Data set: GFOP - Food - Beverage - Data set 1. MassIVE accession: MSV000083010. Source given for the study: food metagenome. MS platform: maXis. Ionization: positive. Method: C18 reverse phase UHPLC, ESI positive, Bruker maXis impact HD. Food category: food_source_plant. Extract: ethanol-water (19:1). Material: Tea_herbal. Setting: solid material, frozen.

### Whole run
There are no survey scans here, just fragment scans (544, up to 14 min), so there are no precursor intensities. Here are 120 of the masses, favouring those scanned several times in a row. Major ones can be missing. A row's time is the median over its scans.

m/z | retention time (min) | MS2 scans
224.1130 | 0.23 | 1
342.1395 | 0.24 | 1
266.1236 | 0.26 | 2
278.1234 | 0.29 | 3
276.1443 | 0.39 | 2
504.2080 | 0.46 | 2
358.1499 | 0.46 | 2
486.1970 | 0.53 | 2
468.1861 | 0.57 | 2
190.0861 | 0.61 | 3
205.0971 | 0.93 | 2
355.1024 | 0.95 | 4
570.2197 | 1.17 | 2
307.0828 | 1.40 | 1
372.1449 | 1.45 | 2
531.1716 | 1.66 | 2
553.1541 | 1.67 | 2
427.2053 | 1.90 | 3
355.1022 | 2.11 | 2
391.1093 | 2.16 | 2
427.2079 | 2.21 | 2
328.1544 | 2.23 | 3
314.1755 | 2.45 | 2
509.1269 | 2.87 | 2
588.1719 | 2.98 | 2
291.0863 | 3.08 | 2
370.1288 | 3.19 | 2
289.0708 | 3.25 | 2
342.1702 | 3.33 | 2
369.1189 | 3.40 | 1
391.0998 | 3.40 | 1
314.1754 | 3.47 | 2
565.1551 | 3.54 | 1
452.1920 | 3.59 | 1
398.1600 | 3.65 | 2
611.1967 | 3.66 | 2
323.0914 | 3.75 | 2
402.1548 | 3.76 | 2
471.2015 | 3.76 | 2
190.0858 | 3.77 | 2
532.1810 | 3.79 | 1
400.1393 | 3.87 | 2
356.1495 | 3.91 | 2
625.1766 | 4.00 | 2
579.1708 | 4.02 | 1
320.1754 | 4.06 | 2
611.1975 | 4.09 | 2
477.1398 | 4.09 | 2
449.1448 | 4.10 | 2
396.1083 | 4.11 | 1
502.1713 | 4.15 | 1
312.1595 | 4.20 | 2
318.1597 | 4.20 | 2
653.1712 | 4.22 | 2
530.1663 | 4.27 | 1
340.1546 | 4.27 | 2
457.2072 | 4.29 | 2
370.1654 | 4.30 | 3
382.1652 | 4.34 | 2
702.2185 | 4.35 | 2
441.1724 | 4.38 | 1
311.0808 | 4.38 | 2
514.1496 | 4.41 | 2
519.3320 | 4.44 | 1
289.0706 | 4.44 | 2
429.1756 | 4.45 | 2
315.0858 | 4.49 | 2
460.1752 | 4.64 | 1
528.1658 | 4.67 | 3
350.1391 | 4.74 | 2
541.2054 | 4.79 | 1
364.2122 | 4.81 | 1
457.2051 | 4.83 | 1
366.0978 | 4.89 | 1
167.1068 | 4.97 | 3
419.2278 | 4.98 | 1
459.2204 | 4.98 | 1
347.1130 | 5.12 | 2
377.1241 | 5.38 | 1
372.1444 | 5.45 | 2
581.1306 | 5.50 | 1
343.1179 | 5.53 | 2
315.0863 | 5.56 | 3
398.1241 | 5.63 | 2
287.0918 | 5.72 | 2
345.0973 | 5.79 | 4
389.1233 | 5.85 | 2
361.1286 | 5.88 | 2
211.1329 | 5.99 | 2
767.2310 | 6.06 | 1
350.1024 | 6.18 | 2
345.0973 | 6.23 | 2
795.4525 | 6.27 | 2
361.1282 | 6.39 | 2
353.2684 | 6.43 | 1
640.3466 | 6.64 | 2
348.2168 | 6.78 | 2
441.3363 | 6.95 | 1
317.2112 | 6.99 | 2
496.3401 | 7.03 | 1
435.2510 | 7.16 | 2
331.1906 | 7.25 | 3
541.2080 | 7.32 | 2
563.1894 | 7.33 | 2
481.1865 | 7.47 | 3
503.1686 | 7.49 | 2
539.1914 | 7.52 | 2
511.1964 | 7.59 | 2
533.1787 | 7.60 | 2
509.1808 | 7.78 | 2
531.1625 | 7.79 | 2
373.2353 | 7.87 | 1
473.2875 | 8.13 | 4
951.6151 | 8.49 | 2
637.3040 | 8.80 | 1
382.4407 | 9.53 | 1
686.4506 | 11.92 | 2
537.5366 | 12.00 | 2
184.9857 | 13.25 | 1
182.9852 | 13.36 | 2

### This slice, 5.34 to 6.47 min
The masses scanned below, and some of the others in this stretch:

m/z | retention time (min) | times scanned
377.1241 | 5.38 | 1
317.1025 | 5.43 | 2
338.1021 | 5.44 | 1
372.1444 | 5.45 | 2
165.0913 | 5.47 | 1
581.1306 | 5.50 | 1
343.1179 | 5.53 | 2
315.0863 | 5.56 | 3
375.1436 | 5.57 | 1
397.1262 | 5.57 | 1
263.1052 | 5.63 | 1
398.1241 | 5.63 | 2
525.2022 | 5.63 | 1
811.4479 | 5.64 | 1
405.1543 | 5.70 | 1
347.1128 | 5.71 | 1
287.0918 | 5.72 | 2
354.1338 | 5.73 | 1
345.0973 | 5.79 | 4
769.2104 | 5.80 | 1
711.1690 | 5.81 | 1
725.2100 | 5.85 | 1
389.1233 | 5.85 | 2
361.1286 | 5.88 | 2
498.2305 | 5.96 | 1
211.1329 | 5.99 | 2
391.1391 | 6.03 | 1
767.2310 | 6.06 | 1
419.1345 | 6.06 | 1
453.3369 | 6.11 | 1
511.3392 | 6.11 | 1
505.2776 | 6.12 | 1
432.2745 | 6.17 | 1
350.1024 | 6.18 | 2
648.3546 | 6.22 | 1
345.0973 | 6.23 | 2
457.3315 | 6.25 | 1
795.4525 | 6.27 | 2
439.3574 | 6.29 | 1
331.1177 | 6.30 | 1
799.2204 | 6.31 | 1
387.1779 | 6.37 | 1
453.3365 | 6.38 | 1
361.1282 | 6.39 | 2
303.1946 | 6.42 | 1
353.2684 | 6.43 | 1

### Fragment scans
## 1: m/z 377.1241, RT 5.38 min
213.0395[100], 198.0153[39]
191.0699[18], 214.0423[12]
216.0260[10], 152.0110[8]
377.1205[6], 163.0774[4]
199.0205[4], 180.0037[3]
C19H21O8+; most likely C19H20O8 as [M+H]+. No structure assigned. (p = 0.99).
Ranked candidates for C19H20O8 [M+H]+: COc1ccc(C2CC(=O)c3c(O)c(OC)c(OC)c(O)c3O2)cc1OC (in silico) (0.12); COc1ccc(C2CC(=O)c3c(O)c(O)c(OC)c(OC)c3O2)cc1OC (in silico) (0.04); COc1ccc(C2CC(=O)c3c(O)c(OC)c(O)c(OC)c3O2)cc1OC (in silico) (0.03); other (0.81)
Peak formulas, by exact mass: m/z 191.0699 C11H11O3+ loss of C8H10O5; m/z 198.0153 C8H6O6+•; m/z 213.0395 C9H9O6+ loss of C10H12O2; m/z 377.1205 precursor

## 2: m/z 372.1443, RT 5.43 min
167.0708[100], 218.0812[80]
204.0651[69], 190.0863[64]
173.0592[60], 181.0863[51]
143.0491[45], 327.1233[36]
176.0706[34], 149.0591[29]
Ion formula probably C20H22NO6+. (p = 0.85).
Peak formulas, by exact mass: m/z 143.0491 C10H7O+; m/z 149.0591 C9H9O2+; m/z 167.0708 C9H11O3+; m/z 173.0592 C11H9O2+ loss of C9H13NO4; m/z 176.0706 C10H10NO2+ loss of C10H12O4; m/z 181.0863 C10H13O3+ loss of C10H9NO3; m/z 190.0863 C11H12NO2+ loss of C9H10O4; m/z 204.0651 C11H10NO3+ loss of C9H12O3; m/z 218.0812 C12H12NO3+ loss of C8H10O3; m/z 327.1233 C19H19O5+ loss of CH3NO

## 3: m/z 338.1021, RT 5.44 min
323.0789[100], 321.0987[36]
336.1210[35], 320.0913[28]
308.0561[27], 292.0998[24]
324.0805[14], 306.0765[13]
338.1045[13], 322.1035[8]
Ion formula probably C19H16NO5+. (p = 0.76).
Peak formulas, by exact mass: m/z 306.0765 C18H12NO4+ loss of CH4O; m/z 308.0561 C17H10NO5+ loss of C2H6; m/z 320.0913 C19H14NO4+ loss of H2O; m/z 323.0789 C18H13NO5+•; m/z 338.1045 precursor

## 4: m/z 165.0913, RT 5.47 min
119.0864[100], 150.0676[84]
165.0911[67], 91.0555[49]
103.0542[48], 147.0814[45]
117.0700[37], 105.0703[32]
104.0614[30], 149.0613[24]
The ion is C10H13O2+. (p = 1.00).
Ranked candidates for C10H12O2 [M+H]+: 2,4,6-trimethylbenzoic acid, Cc1cc(C)c(C(=O)O)c(C)c1 (0.07); Duroquinone, CC1=C(C)C(=O)C(C)=C(C)C1=O (0.05); hinokitiol, CC(C)c1cccc(=O)c(O)c1 (0.04); other (0.84)
Peak formulas, by exact mass: m/z 103.0542 C8H7+ loss of C2H6O2; m/z 104.0614 C8H8+•; m/z 105.0703 C8H9+ loss of C2H4O2; m/z 117.0700 C9H9+ loss of CH4O2; m/z 119.0864 C9H11+ loss of CH2O2; m/z 147.0814 C10H11O+ loss of H2O; m/z 150.0676 C9H10O2+•; m/z 165.0911 precursor

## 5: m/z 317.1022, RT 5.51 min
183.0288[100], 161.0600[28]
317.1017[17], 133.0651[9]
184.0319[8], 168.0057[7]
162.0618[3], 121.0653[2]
Level 3: related to the [M+H]+ ion of isosakuranetin, COc1ccc(C2CC(=O)c3c(O)cc(O)cc3O2)cc1, with +CH2O (+30.0106 Da). (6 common, 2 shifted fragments) That gives C17H16O6 ([M+H]+). Treat the relationship as a lead only.
Peak formulas, by exact mass: m/z 121.0653 C8H9O+ loss of C9H8O5; m/z 133.0651 C9H9O+ loss of C8H8O5; m/z 161.0600 C10H9O2+ loss of C7H8O4; m/z 183.0288 C8H7O5+ loss of C9H10O; m/z 317.1017 precursor

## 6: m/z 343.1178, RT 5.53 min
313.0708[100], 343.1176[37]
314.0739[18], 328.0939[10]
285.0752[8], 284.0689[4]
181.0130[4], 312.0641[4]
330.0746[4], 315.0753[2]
C19H18O6, [M+H]+: 6-Demethoxytangeretin or an isomer (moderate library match). COc1ccc(-c2cc(=O)c3c(OC)cc(OC)c(OC)c3o2)cc1.
Peak formulas, by exact mass: m/z 181.0130 C8H5O5+ loss of C11H14O; m/z 313.0708 C17H13O6+ loss of C2H6; m/z 343.1176 precursor

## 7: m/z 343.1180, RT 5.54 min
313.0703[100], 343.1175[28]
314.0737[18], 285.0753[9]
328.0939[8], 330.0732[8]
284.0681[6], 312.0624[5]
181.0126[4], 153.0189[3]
Formula C19H18O6, ion [M+H]+. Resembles 6-Demethoxytangeretin (COc1ccc(-c2cc(=O)c3c(OC)cc(OC)c(OC)c3o2)cc1) but not peak for peak; possibly an isomer.
Peak formulas, by exact mass: m/z 153.0189 C7H5O4+ loss of C12H14O2; m/z 181.0126 C8H5O5+ loss of C11H14O; m/z 285.0753 C16H13O5+ loss of C3H6O; m/z 313.0703 C17H13O6+ loss of C2H6; m/z 343.1175 precursor

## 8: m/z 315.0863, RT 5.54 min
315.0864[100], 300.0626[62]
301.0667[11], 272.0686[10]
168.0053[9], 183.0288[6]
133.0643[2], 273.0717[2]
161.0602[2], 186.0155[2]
The ion is C17H15O6+. (p = 1.00). Likely class: Flavonoids.
Peak formulas, by exact mass: m/z 168.0053 C7H4O5+•; m/z 183.0288 C8H7O5+ loss of C9H8O; m/z 272.0686 C15H12O5+•; m/z 300.0626 C16H12O6+•; m/z 315.0864 precursor

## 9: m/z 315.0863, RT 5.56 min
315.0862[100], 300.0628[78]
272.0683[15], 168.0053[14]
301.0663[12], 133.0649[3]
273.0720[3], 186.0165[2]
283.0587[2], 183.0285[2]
The ion is C17H15O6+. (p = 1.00).
Peak formulas, by exact mass: m/z 168.0053 C7H4O5+•; m/z 272.0683 C15H12O5+•; m/z 300.0628 C16H12O6+•; m/z 315.0862 precursor

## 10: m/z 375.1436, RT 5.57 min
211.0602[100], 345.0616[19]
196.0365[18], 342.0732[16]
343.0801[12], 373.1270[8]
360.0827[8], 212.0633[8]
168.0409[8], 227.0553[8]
C20H23O7+; most likely C20H22O7 as [M+H]+. No structure assigned. (p = 0.97).
Ranked candidates for C20H22O7 [M+H]+: COc1ccc(C=CC(=O)c2c(O)cc(OC)c(OC)c2OC)cc1OC (0.07); COc1ccc(C=CC(=O)c2c(OC)cc(OC)c(OC)c2O)cc1OC (0.04); other (0.89)
Peak formulas, by exact mass: m/z 196.0365 C9H8O5+•; m/z 211.0602 C10H11O5+ loss of C10H12O2; m/z 227.0553 C10H11O6+ loss of C10H12O

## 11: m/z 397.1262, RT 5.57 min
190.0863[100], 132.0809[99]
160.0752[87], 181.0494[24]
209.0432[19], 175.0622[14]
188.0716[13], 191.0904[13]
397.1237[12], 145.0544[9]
Appears at about the same time as scan 10, and the two masses fit one molecule, C20H22O7, as [M+H]+ there and [M+Na]+ here. The ion is then C20H22NaO7+.

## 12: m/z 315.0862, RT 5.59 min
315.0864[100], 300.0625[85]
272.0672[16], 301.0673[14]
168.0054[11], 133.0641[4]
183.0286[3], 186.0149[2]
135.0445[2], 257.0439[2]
[M+H]+ of C17H14O6: Pectolinarigenin, COc1ccc(-c2cc(=O)c3c(O)c(OC)c(O)cc3o2)cc1, or an isomer much like it. (p = 0.93).
Ranked candidates for C17H14O6 [M+H]+: Pectolinarigenin, COc1ccc(-c2cc(=O)c3c(O)c(OC)c(O)cc3o2)cc1 (0.47); ladanein, COc1ccc(-c2cc(=O)c3c(O)c(O)c(OC)cc3o2)cc1 (0.07); other (0.46)
Peak formulas, by exact mass: m/z 133.0641 C9H9O+ loss of C8H6O5; m/z 168.0054 C7H4O5+•; m/z 300.0625 C16H12O6+•; m/z 315.0864 precursor

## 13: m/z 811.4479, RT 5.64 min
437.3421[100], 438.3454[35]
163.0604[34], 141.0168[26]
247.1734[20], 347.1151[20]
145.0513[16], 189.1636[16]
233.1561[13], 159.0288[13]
C42H67O15+; most likely C42H66O15 as [M+H]+. No structure assigned. (p = 0.96). Likely class: Prenol lipids.
Ranked candidates for C42H66O15 [M+H]+: Spinasaponin B, CC1(C)CCC2(C(=O)O)CCC3(C)C(=CCC4C5(C)CCC(OC6OC(C(=O)O)C(O)C(OC7OC(CO)C(O)C(O)C7O)C6O)C(C)(CO)C5CCC43C)C2C1 (0.22); CC1(C)CCC2(C(=O)O)CCC3(C)C(=CCC4C5(C)CCC(OC6OC(C(=O)O)C(O)C(O)C6OC6OC(CO)C(O)C(O)C6O)C(C)(CO)C5CCC43C)C2C1 (0.15); Azukisaponin III, CC1(C(=O)O)CCC2(C)CCC3(C)C(=CCC4C5(C)CCC(OC6OC(C(=O)O)C(O)C(O)C6OC6OC(CO)C(O)C(O)C6O)C(C)(CO)C5CCC43C)C2C1 (0.11); other (0.52)
Peak formulas, by exact mass: m/z 159.0288 C6H7O5+; m/z 163.0604 C6H11O5+; m/z 189.1636 C14H21+; m/z 437.3421 C30H45O2+

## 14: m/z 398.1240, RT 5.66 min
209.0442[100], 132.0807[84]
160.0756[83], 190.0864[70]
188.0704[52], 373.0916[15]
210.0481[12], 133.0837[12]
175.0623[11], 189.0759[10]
C21H20NO7+; most likely C21H19NO7 as [M+H]+. No structure assigned. (p = 0.76).
Peak formulas, by exact mass: m/z 132.0807 C9H10N+; m/z 160.0756 C10H10NO+; m/z 175.0623 C10H9NO2+•; m/z 188.0704 C11H10NO2+; m/z 190.0864 C11H12NO2+; m/z 209.0442 C10H9O5+ loss of C11H11NO2

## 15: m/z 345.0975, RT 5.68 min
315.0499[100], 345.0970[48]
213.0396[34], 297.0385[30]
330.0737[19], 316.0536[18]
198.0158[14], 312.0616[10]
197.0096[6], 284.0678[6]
C18H17O7+; most likely C18H16O7 as [M+H]+. No structure assigned. (p = 0.96).
Peak formulas, by exact mass: m/z 198.0158 C8H6O6+•; m/z 213.0396 C9H9O6+ loss of C9H8O; m/z 315.0499 C16H11O7+ loss of C2H6; m/z 330.0737 C17H14O7+•; m/z 345.0970 precursor

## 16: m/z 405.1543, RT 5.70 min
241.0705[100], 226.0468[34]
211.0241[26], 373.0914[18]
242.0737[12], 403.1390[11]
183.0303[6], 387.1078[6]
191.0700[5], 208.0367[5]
C21H25O8+; most likely C21H24O8 as [M+H]+. No structure assigned. (p = 0.98).
Ranked candidates for C21H24O8 [M+H]+: Citromitin, COc1ccc(C2CC(=O)c3c(OC)c(OC)c(OC)c(OC)c3O2)cc1OC (0.24); COc1c(C)cc(C2CC(=O)c3c(OC)c(OC)c(OC)c(OC)c3O2)cc1O (0.05); COc1ccc(C=CC(=O)c2c(O)c(OC)c(OC)c(OC)c2OC)cc1OC (0.05); other (0.66)
Peak formulas, by exact mass: m/z 191.0700 C11H11O3+; m/z 211.0241 C9H7O6+ loss of C12H18O2; m/z 226.0468 C10H10O6+•; m/z 241.0705 C11H13O6+ loss of C10H12O2

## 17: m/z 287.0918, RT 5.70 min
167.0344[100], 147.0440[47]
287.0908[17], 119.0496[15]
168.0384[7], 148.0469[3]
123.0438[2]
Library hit: Sakuranetin; C16H14O5; [M+H]+; COc1cc(O)c2c(c1)OC(c1ccc(O)cc1)CC2=O.
Peak formulas, by exact mass: m/z 119.0496 C8H7O+ loss of C8H8O4; m/z 123.0438 C7H7O2+ loss of C9H8O3; m/z 147.0440 C9H7O2+ loss of C7H8O3; m/z 167.0344 C8H7O4+ loss of C8H8O; m/z 287.0908 precursor

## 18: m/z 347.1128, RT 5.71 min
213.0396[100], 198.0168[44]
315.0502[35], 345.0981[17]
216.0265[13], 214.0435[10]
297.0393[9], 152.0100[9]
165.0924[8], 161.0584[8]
C18H19O7+; most likely C18H18O7 as [M+H]+. No structure assigned. (p = 0.97).
Peak formulas, by exact mass: m/z 198.0168 C8H6O6+•; m/z 213.0396 C9H9O6+ loss of C9H10O; m/z 216.0265 C8H8O7+•

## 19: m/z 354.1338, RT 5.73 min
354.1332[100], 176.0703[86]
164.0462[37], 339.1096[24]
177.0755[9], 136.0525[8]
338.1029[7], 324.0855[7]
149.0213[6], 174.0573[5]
The ion is C20H20NO5+. (p = 1.00). Likely class: Protoberberine alkaloids and derivatives.
Peak formulas, by exact mass: m/z 164.0462 C9H8O3+•; m/z 176.0703 C10H10NO2+ loss of C10H10O3; m/z 338.1029 C19H16NO5+ loss of CH4; m/z 339.1096 C19H17NO5+•; m/z 354.1332 precursor

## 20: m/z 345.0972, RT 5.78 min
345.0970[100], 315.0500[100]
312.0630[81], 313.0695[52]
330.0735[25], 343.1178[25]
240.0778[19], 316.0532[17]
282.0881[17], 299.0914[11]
[M+H]+ of C18H16O7: Nevadensin, COc1ccc(-c2cc(=O)c3c(O)c(OC)c(O)c(OC)c3o2)cc1, or an isomer much like it. (p = 0.92).
Ranked candidates for C18H16O7 [M+H]+: Nevadensin, COc1ccc(-c2cc(=O)c3c(O)c(OC)c(O)c(OC)c3o2)cc1 (0.45); Pedunculin, COc1ccc(-c2cc(=O)c3c(O)c(OC)c(OC)c(O)c3o2)cc1 (0.05); 5,6-Dihydroxy-7,8,4'-trimethoxyflavone, COc1ccc(-c2cc(=O)c3c(O)c(O)c(OC)c(OC)c3o2)cc1 (0.03); other (0.47)
Peak formulas, by exact mass: m/z 240.0778 C15H12O3+•; m/z 299.0914 C17H15O5+ loss of CH2O2; m/z 312.0630 C17H12O6+•; m/z 315.0500 C16H11O7+ loss of C2H6; m/z 330.0735 C17H14O7+•; m/z 345.0970 precursor

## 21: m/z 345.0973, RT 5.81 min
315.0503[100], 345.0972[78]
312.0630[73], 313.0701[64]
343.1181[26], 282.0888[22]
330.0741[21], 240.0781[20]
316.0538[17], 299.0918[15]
[M+H]+ of C18H16O7: Nevadensin, COc1ccc(-c2cc(=O)c3c(O)c(OC)c(O)c(OC)c3o2)cc1, or an isomer much like it. (p = 0.91).
Ranked candidates for C18H16O7 [M+H]+: Nevadensin, COc1ccc(-c2cc(=O)c3c(O)c(OC)c(O)c(OC)c3o2)cc1 (0.45); Pedunculin, COc1ccc(-c2cc(=O)c3c(O)c(OC)c(OC)c(O)c3o2)cc1 (0.05); 5,6-Dihydroxy-7,8,4'-trimethoxyflavone, COc1ccc(-c2cc(=O)c3c(O)c(O)c(OC)c(OC)c3o2)cc1 (0.03); other (0.47)
Peak formulas, by exact mass: m/z 240.0781 C15H12O3+•; m/z 282.0888 C17H14O4+•; m/z 299.0918 C17H15O5+ loss of CH2O2; m/z 312.0630 C17H12O6+•; m/z 315.0503 C16H11O7+ loss of C2H6; m/z 330.0741 C17H14O7+•; m/z 345.0972 precursor

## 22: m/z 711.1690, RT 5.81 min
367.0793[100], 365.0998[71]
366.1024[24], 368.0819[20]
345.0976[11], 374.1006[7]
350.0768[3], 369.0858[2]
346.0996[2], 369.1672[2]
Appears at about the same time as scan 20, and together they fit one molecule, C18H16O7, as [M+H]+ there and [2M+Na]+ here. So this ion is probably C36H32NaO14+.
Peak formulas, by exact mass: m/z 345.0976 C18H17O7+; m/z 365.0998 C19H18NaO6+; m/z 367.0793 C18H16NaO7+

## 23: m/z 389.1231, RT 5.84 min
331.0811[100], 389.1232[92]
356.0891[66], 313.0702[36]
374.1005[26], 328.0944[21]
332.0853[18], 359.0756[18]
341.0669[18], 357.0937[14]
Formula C20H20O8, ion [M+H]+. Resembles Artemetin (COc1ccc(-c2oc3cc(OC)c(OC)c(O)c3c(=O)c2OC)cc1OC) but not peak for peak; possibly an isomer.
Peak formulas, by exact mass: m/z 313.0702 C17H13O6+ loss of C3H8O2; m/z 328.0944 C18H16O6+•; m/z 331.0811 C17H15O7+ loss of C3H6O; m/z 341.0669 C18H13O7+; m/z 356.0891 C19H16O7+•; m/z 359.0756 C18H15O8+ loss of C2H6; m/z 374.1005 C19H18O8+•; m/z 389.1232 precursor

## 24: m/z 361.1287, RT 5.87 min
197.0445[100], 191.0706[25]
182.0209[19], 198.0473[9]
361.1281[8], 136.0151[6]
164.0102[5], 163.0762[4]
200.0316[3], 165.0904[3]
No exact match. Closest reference: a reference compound, COc1ccc(C=CC(=O)c2ccc(OC)cc2OC)c(OC)c1 ([M+H]+ 329.1384), shifted by +31.9898 (+O2). 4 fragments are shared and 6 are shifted. That gives C19H20O7 ([M+H]+). Most simply two more oxygens, position undetermined. The link is tentative.
Peak formulas, by exact mass: m/z 163.0762 C10H11O2+ loss of C9H10O5; m/z 182.0209 C8H6O5+•; m/z 191.0706 C11H11O3+ loss of C8H10O4; m/z 197.0445 C9H9O5+ loss of C10H12O2; m/z 361.1281 precursor

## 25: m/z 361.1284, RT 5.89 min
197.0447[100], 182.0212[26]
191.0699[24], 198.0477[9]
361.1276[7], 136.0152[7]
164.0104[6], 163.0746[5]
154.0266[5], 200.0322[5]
C19H21O7+; most likely C19H20O7 as [M+H]+. No structure assigned. (p = 1.00).
Ranked candidates for C19H20O7 [M+H]+: COc1ccc(C2CC(=O)c3c(cc(OC)c(OC)c3O)O2)cc1OC (0.15); COc1ccc(C2CC(=O)c3c(cc(OC)c(O)c3OC)O2)cc1OC (0.04); other (0.81)
Peak formulas, by exact mass: m/z 182.0212 C8H6O5+•; m/z 191.0699 C11H11O3+ loss of C8H10O4; m/z 197.0447 C9H9O5+ loss of C10H12O2; m/z 361.1276 precursor

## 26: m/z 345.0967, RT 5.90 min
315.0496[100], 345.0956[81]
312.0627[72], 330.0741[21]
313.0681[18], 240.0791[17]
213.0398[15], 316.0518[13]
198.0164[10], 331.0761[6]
Formula C18H16O7, ion [M+H]+. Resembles Nevadensin (COc1ccc(-c2cc(=O)c3c(O)c(OC)c(O)c(OC)c3o2)cc1) but not peak for peak; possibly an isomer.
Peak formulas, by exact mass: m/z 213.0398 C9H9O6+ loss of C9H8O; m/z 312.0627 C17H12O6+•; m/z 315.0496 C16H11O7+ loss of C2H6; m/z 330.0741 C17H14O7+•; m/z 345.0956 precursor

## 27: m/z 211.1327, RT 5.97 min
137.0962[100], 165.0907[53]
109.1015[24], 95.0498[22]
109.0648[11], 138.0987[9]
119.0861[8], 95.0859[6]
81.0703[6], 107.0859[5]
C12H19O3+; most likely C12H18O3 as [M+H]+. No structure assigned. (p = 0.95).
Peak formulas, by exact mass: m/z 81.0703 C6H9+ loss of C6H10O3; m/z 95.0498 C6H7O+ loss of C6H12O2; m/z 95.0859 C7H11+ loss of C5H8O3; m/z 107.0859 C8H11+ loss of C4H8O3; m/z 109.0648 C7H9O+ loss of C5H10O2; m/z 109.1015 C8H13+ loss of C4H6O3; m/z 119.0861 C9H11+ loss of C3H8O3; m/z 137.0962 C9H13O+ loss of C3H6O2; m/z 165.0907 C10H13O2+ loss of C2H6O

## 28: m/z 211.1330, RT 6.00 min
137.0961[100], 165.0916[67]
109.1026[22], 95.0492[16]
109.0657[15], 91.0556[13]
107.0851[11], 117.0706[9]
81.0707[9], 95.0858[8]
C12H19O3+; most likely C12H18O3 as [M+H]+. No structure assigned. (p = 0.95).
Peak formulas, by exact mass: m/z 81.0707 C6H9+ loss of C6H10O3; m/z 95.0492 C6H7O+ loss of C6H12O2; m/z 95.0858 C7H11+ loss of C5H8O3; m/z 107.0851 C8H11+ loss of C4H8O3; m/z 109.0657 C7H9O+ loss of C5H10O2; m/z 117.0706 C9H9+; m/z 137.0961 C9H13O+ loss of C3H6O2; m/z 165.0916 C10H13O2+ loss of C2H6O

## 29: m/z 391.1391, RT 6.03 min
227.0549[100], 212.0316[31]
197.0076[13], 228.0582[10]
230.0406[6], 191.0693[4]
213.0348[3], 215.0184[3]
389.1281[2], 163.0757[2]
Ion formula probably C20H23O8+. (p = 0.70).
Peak formulas, by exact mass: m/z 197.0076 C8H5O6+ loss of C12H18O2; m/z 212.0316 C9H8O6+•; m/z 227.0549 C10H11O6+ loss of C10H12O2

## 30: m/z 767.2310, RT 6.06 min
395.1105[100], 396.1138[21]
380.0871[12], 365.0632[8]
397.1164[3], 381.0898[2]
The ion is C40H40NaO14+. (p = 1.00).
Peak formulas, by exact mass: m/z 365.0632 C18H14NaO7+; m/z 380.0871 C19H17NaO7+•; m/z 395.1105 C20H20NaO7+

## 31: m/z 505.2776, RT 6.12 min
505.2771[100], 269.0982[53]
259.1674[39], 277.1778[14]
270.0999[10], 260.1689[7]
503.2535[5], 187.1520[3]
Ion formula probably C26H42NaO8+.

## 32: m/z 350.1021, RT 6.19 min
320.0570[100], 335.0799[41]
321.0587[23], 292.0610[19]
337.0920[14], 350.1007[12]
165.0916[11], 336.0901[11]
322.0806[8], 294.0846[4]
Candidate ion formulas, none certain: C20H16NO5+ 0.74. Assuming C20H16NO5+: peaks explained: 320.0570 C18H10NO5+, 292.0610 C17H10NO4+.

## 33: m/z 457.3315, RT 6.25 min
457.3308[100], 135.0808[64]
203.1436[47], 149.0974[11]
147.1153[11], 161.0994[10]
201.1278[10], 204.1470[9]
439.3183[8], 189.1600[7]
The ion is C29H45O4+. (p = 0.97).
Peak formulas, by exact mass: m/z 135.0808 C9H11O+; m/z 201.1278 C14H17O+; m/z 203.1436 C14H19O+; m/z 457.3308 precursor

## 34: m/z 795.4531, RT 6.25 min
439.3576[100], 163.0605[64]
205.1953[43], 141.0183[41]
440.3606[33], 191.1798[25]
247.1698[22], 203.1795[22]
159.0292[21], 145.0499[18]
[M+H]+ of C42H66O14: Zingibroside R1, CC1(C)CCC2(C(=O)O)CCC3(C)C(=CCC4C5(C)CCC(OC6OC(C(=O)O)C(O)C(O)C6OC6OC(CO)C(O)C(O)C6O)C(C)(C)C5CCC43C)C2C1, or an isomer much like it. (p = 0.95).
Ranked candidates for C42H66O14 [M+H]+: Zingibroside R1, CC1(C)CCC2(C(=O)O)CCC3(C)C(=CCC4C5(C)CCC(OC6OC(C(=O)O)C(O)C(O)C6OC6OC(CO)C(O)C(O)C6O)C(C)(C)C5CCC43C)C2C1 (0.36); CC1(C)CCC2(C(=O)O)CCC3(C)C(=CCC4C5(C)CCC(OC6OC(C(=O)O)C(O)C(OC7OC(CO)C(O)C(O)C7O)C6O)C(C)(C)C5CCC43C)C2C1 (0.10); Calendulaglycoside E, CC1(C)CCC2(C(=O)O)CCC3(C)C(=CCC4C5(C)CCC(OC6OC(C(=O)O)C(OC7OC(CO)C(O)C(O)C7O)C(O)C6O)C(C)(C)C5CCC43C)C2C1 (0.08); CC1CCC2(C(=O)OC3OC(CO)C(O)C(O)C3O)CCC3(C)C(=CCC4C5(C)CCC(OC6OC(C(=O)O)C(O)C(O)C6O)C(C)(C)C5CCC43C)C2C1C (0.06); other (0.40)
Peak formulas, by exact mass: m/z 141.0183 C6H5O4+; m/z 145.0499 C6H9O4+; m/z 159.0292 C6H7O5+; m/z 163.0605 C6H11O5+; m/z 191.1798 C14H23+; m/z 203.1795 C15H23+; m/z 205.1953 C15H25+; m/z 247.1698 C16H23O2+; m/z 439.3576 C30H47O2+

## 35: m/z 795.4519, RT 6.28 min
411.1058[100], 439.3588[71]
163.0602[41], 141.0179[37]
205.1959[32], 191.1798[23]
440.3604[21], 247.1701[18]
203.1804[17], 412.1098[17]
The ion is C42H67O14+. (p = 1.00).
Peak formulas, by exact mass: m/z 141.0179 C6H5O4+; m/z 163.0602 C6H11O5+; m/z 191.1798 C14H23+; m/z 203.1804 C15H23+; m/z 205.1959 C15H25+; m/z 247.1701 C16H23O2+; m/z 439.3588 C30H47O2+

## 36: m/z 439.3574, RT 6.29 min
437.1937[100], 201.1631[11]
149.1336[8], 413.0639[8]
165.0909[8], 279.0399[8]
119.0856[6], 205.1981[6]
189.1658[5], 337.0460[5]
Ion formula probably C30H47O2+. Some main peaks are unassigned, so the spectrum may be mixed.

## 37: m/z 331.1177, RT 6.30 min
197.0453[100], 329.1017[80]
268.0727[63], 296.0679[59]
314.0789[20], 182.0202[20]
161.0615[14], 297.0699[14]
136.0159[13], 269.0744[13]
Ion formula probably C18H19O6+. This scan alone may not settle the call.

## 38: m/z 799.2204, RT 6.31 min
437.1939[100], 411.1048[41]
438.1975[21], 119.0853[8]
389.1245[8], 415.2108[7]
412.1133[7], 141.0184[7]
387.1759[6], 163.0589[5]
Ion formula probably C40H40NaO16+. (p = 0.69).
Peak formulas, by exact mass: m/z 119.0853 C9H11+; m/z 141.0184 C6H5O4+; m/z 387.1759 C29H23O+; m/z 389.1245 C20H21O8+; m/z 411.1048 C20H20NaO8+; m/z 437.1939 C24H30NaO6+

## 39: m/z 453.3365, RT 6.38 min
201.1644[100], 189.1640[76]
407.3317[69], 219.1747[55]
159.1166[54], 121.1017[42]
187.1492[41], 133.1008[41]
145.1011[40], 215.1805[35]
The ion is C30H45O3+. (p = 1.00).
Peak formulas, by exact mass: m/z 121.1017 C9H13+; m/z 133.1008 C10H13+; m/z 145.1011 C11H13+; m/z 159.1166 C12H15+; m/z 187.1492 C14H19+; m/z 189.1640 C14H21+; m/z 201.1644 C15H21+; m/z 215.1805 C16H23+; m/z 219.1747 C15H23O+; m/z 407.3317 C29H43O+ loss of CH2O2

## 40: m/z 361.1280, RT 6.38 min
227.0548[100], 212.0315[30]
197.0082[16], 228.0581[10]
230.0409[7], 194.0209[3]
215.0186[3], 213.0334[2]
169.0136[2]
C19H21O7+; most likely C19H20O7 as [M+H]+. No structure assigned. (p = 0.96).
Peak formulas, by exact mass: m/z 197.0082 C8H5O6+ loss of C11H16O; m/z 212.0315 C9H8O6+•; m/z 227.0548 C10H11O6+ loss of C9H10O

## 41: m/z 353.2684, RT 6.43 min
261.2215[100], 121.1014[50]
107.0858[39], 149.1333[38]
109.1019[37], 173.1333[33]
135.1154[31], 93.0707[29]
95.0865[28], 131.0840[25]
The ion is C21H37O4+. (p = 1.00).
Peak formulas, by exact mass: m/z 93.0707 C7H9+; m/z 95.0865 C7H11+; m/z 107.0858 C8H11+; m/z 109.1019 C8H13+; m/z 121.1014 C9H13+; m/z 149.1333 C11H17+; m/z 173.1333 C13H17+; m/z 261.2215 C18H29O+ loss of C3H8O3

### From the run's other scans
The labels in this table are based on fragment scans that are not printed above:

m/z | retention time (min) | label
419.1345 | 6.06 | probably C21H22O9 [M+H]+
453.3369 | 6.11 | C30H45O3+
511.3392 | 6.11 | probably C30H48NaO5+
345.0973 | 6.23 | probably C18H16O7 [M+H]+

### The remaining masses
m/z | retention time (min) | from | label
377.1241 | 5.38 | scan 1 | probably C19H20O8 [M+H]+
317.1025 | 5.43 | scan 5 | probably C17H16O6 [M+H]+
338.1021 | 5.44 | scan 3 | tentatively C19H16NO5+
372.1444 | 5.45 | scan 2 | tentatively C20H22NO6+
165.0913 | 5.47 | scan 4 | C10H13O2+
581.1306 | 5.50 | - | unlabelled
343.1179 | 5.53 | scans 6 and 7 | tentatively 6-Demethoxytangeretin or an isomer, C19H18O6 [M+H]+
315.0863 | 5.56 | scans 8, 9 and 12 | Pectolinarigenin or an isomer, C17H14O6 [M+H]+
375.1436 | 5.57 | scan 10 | probably C20H22O7 [M+H]+
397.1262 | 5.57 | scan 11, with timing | probably [M+Na]+ of the molecule that gives 375.1436 (C20H22O7)
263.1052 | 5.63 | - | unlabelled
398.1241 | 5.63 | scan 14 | probably C21H19NO7 [M+H]+
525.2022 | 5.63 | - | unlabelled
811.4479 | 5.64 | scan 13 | probably C42H66O15 [M+H]+
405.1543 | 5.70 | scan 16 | probably C21H24O8 [M+H]+
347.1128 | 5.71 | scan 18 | probably C18H18O7 [M+H]+
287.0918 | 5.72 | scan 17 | putatively Sakuranetin, C16H14O5 [M+H]+
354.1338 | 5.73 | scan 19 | C20H20NO5+
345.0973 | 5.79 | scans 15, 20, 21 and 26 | Nevadensin or an isomer, C18H16O7 [M+H]+
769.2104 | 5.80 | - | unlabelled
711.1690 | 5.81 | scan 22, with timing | probably [2M+Na]+ of the molecule that gives 345.0973 (Nevadensin or an isomer)
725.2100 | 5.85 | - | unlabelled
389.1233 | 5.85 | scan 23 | tentatively Artemetin or an isomer, C20H20O8 [M+H]+
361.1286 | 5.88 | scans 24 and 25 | probably C19H20O7 [M+H]+
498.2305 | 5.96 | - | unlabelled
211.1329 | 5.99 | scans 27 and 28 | probably C12H18O3 [M+H]+
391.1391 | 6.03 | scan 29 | tentatively C20H23O8+
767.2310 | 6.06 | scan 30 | C40H40NaO14+
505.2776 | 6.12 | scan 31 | tentatively C26H42NaO8+
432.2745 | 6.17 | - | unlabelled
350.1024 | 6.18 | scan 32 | unlabelled
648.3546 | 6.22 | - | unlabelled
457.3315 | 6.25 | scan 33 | C29H45O4+
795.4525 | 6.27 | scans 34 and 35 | Zingibroside R1 or an isomer, C42H66O14 [M+H]+
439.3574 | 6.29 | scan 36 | tentatively C30H47O2+ (the spectrum may be mixed)
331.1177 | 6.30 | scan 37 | tentatively C18H19O6+
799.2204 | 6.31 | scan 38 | tentatively C40H40NaO16+
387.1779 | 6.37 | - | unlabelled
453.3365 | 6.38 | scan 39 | C30H45O3+
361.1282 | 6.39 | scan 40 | probably C19H20O7 [M+H]+
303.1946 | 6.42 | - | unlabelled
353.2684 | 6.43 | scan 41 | C21H37O4+

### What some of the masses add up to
- At 5.57 min, 2 masses probably come from one molecule, C20H22O7: 375.1436 [M+H]+ and 397.1262 [M+Na]+.
- At 5.79 min, 2 masses probably come from one molecule, Nevadensin or an isomer (C18H16O7): 345.0973 [M+H]+ and 711.1690 [2M+Na]+.